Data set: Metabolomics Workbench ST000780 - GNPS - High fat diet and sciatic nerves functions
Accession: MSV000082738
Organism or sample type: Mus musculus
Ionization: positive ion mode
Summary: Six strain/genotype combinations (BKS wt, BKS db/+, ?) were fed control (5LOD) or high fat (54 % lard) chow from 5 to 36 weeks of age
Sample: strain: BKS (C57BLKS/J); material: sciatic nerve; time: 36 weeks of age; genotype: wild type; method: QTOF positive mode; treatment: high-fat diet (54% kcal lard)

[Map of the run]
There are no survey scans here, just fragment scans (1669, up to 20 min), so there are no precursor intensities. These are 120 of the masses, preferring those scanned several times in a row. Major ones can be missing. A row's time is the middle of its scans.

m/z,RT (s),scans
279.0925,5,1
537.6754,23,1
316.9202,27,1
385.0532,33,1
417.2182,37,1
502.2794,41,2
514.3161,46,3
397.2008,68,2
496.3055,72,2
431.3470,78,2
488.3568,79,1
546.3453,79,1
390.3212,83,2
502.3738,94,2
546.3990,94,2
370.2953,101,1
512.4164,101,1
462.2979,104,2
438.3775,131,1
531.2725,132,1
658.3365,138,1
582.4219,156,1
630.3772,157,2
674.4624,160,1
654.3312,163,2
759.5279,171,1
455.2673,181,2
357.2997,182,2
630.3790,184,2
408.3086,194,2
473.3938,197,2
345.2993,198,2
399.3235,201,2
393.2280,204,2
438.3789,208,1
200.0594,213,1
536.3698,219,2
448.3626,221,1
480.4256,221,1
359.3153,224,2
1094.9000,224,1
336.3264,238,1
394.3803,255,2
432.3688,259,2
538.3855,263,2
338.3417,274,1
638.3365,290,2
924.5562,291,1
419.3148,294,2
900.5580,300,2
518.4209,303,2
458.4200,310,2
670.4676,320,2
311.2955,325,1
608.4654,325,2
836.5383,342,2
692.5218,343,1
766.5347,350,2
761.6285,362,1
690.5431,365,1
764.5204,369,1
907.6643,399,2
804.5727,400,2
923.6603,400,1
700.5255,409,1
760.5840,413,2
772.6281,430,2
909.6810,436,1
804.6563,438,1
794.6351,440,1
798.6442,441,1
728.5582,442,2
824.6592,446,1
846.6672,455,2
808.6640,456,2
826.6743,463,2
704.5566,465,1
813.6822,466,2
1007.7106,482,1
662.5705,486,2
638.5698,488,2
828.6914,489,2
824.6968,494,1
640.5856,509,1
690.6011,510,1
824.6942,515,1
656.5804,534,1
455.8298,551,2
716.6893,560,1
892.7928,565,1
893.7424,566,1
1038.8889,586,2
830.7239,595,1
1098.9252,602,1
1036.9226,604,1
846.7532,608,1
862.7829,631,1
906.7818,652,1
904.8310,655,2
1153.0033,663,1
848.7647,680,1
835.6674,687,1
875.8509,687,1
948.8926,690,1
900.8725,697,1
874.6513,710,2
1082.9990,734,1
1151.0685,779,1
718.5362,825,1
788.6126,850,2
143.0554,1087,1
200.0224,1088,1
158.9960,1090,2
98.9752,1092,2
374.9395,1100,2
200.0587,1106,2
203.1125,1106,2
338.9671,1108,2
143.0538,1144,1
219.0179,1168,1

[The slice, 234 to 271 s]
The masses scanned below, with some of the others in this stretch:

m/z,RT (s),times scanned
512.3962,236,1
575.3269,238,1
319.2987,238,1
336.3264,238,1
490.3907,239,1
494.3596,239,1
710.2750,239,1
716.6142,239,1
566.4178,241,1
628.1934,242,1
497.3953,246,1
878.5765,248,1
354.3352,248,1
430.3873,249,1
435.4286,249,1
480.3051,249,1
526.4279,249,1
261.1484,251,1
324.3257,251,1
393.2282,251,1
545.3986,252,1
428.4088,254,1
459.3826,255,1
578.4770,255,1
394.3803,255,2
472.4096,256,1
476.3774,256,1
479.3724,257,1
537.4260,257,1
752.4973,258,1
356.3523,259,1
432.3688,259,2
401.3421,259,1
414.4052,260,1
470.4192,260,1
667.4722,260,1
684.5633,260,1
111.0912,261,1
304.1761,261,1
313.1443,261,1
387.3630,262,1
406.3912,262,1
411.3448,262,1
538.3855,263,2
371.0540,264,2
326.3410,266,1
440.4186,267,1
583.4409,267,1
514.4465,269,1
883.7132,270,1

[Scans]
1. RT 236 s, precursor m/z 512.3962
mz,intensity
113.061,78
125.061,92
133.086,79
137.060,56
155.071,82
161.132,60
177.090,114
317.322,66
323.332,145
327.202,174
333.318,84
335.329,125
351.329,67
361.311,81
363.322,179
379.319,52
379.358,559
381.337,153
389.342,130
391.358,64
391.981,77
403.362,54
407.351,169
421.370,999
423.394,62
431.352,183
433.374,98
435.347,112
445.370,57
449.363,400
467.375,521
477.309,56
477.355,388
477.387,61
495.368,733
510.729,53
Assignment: Precursor loses CH3NO to 467.375. Assigned ions: 495.368 C29H51O6+, 421.370 C27H49O3+. C29H54NO6+; most likely C29H50O6 as [M+NH4]+. No structure assigned.

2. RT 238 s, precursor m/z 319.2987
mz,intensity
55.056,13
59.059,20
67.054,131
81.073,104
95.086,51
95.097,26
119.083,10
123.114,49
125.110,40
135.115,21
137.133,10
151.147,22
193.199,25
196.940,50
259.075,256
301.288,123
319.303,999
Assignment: Precursor loses H2O to 301.288. Fragments with one fitting formula: 95.086 C7H11+, 67.054 C5H7+, 59.059 C2H7N2+.

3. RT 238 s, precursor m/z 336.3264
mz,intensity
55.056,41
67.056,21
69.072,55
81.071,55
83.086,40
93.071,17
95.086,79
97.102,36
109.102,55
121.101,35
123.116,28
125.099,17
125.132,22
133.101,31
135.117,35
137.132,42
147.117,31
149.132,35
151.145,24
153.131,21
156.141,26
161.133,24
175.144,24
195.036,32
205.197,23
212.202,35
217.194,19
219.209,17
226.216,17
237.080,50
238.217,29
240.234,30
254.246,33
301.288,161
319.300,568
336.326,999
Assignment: Fragments: 319.300 C22H39O+, 301.288 C22H37+, 137.132 C10H17+, 109.102 C8H13+, 95.086 C7H11+, 83.086 C6H11+. The ion is C22H42NO+.

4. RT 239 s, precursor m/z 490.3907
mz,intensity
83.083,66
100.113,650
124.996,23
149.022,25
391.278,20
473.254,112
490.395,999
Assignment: Fragments with one fitting formula: 100.113 C6H14N+. Ranked ion formulas (unconfirmed): C27H56NO4S+, score 0.16; C30H52NO4+, score 0.11.

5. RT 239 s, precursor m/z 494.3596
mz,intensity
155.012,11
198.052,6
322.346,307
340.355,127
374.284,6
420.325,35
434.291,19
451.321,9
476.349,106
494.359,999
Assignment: Fragment formulas: 476.349 C25H51NO5P+, 420.325 C22H47NO4P+, 322.346 C22H44N+. [M+H]+ of LPE O-20:1, C25H52NO6P.

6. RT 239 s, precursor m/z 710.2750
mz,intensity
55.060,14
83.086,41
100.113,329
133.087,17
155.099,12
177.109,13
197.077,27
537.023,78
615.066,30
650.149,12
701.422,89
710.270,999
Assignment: Fragments with one fitting formula: 100.113 C6H14N+, 83.086 C6H11+.

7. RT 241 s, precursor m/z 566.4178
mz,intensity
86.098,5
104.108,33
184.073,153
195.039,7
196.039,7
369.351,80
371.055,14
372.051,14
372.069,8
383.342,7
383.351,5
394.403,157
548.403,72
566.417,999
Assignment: Peaks explained: 394.403 C26H52NO+, 184.073 C5H15NO4P+. LPC 21:0, C29H60NO7P, [M+H]+; lysophosphatidylcholine by its class-specific fragments.

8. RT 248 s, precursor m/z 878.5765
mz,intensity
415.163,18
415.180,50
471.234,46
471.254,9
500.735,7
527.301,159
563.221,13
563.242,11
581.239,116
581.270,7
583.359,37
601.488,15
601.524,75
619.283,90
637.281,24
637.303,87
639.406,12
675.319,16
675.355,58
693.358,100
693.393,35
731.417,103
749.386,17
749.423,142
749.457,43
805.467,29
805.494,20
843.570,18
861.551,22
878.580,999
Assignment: Fragments: 749.423 C37H66O13P+, 581.239 C25H42O13P+. Formula only (level 4): ion C45H85NO13P+; adduct uncertain.

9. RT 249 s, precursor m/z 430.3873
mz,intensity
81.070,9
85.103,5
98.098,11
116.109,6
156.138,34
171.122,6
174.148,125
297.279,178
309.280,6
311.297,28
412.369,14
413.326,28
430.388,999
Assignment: C25H52NO4+; most likely C25H51NO4 as [M+H]+. No structure assigned.
Chance of each structure for C25H51NO4 [M+H]+:
- CCCCCCCCCCCCCCCC(=O)OC(C)CN(CC(C)O)CC(C)O (in silico), p=17%
- other, p=83%

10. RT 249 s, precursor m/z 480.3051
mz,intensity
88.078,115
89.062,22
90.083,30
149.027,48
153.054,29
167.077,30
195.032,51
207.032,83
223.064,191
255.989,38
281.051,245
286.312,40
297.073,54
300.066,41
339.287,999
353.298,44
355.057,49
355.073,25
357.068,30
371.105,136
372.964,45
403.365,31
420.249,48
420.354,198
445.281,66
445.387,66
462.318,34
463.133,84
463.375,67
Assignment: Fragments are those of a lysophosphatidylethanolamine. Mass fits LPE 18:1, C23H46NO7P, as [M+H]+.

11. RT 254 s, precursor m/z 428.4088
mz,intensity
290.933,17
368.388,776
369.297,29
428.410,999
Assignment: The ion is C26H54NO3+.

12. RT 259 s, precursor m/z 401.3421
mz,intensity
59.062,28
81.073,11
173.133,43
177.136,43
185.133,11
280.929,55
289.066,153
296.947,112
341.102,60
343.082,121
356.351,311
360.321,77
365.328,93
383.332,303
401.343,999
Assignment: Precursor loses H2O to 383.332. Fragments with one fitting formula: 173.133 C13H17+.

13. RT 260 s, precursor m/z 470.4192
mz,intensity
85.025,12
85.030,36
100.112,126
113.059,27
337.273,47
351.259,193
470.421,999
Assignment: Fragment formulas: 113.059 C6H9O2+, 100.112 C6H14N+. Best ion formula, uncertain: C28H56NO4+.

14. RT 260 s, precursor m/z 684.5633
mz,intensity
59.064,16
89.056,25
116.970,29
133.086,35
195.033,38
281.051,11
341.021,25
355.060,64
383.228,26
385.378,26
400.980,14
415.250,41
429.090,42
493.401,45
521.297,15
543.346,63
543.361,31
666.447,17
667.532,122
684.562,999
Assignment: Best ion formula, uncertain: C36H78NO10+. This scan alone may not settle the call.

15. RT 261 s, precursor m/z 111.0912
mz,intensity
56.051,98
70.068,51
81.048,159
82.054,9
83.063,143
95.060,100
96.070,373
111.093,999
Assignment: Best ion formula, uncertain: C6H11N2+. The call may need more than this one scan.

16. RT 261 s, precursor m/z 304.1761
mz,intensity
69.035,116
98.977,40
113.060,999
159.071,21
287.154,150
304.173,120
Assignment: Tentatively C=C(C)C(=O)OCCOCCOCCOC(=O)C(=C)C or a related isomer (C14H22O6, [M+NH4]+).
Chance of each structure for C14H22O6 [M+NH4]+:
- C=C(C)C(=O)OCCOCCOCCOC(=O)C(=C)C, p=47%
- other, p=53%

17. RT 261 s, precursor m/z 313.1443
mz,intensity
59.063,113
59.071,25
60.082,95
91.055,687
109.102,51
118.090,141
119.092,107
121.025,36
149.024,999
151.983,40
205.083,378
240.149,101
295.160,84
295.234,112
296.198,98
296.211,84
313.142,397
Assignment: Fragments with one fitting formula: 109.102 C8H13+, 91.055 C7H7+, 60.082 C3H10N+. Commonly read as 91.055 (benzyl or tropylium), though other structures fit.

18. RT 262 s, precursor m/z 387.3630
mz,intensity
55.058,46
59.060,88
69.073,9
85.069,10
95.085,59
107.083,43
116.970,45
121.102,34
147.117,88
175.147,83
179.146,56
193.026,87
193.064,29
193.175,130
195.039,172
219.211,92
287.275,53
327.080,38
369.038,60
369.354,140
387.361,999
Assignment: Precursor loses H2O to 369.354. Best ion formula, uncertain: C27H47O+. This scan alone may not settle the call.

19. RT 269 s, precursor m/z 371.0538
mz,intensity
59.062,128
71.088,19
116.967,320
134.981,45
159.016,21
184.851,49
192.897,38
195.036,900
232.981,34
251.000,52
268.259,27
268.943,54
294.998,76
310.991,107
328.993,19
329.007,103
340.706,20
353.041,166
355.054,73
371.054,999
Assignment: Reads as metal adduct ion.

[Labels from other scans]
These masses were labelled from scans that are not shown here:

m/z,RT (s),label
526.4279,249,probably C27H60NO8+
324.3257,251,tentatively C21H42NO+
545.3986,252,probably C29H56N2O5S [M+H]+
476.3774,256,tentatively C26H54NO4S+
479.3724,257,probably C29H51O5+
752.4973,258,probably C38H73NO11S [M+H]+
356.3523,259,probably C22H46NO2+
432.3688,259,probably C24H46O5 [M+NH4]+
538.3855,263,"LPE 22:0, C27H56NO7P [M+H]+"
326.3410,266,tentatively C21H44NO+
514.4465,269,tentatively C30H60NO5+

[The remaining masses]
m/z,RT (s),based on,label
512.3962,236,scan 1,probably C29H50O6 [M+NH4]+
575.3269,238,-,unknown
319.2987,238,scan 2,unknown
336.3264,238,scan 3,C22H42NO+
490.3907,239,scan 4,unknown
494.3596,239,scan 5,"LPE O-20:1, C25H52NO6P [M+H]+"
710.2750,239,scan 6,unknown
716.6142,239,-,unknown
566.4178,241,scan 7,"LPC 21:0, C29H60NO7P [M+H]+"
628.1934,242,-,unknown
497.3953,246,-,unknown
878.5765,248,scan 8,C45H85NO13P+
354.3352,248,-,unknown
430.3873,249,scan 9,probably C25H51NO4 [M+H]+
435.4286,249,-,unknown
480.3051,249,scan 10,"LPE 18:1, C23H46NO7P [M+H]+"
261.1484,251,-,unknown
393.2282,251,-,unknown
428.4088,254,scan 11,C26H54NO3+
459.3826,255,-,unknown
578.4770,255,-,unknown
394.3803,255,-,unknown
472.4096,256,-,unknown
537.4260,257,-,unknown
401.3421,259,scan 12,unknown
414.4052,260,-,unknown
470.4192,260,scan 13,tentatively C28H56NO4+
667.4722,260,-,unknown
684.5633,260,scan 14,tentatively C36H78NO10+
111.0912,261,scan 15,tentatively C6H11N2+
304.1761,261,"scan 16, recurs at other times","tentatively C=C(C)C(=O)OCCOCCOCCOC(=O)C(=C)C or an isomer, C14H22O6 [M+NH4]+, usually a lab contaminant (perhaps background, or a peak's tail)"
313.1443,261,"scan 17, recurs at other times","unknown (perhaps background, or a peak's tail)"
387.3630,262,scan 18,tentatively C27H47O+
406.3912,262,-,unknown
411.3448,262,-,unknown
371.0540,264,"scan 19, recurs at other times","probably a metal adduct ion (perhaps background, or a peak's tail)"
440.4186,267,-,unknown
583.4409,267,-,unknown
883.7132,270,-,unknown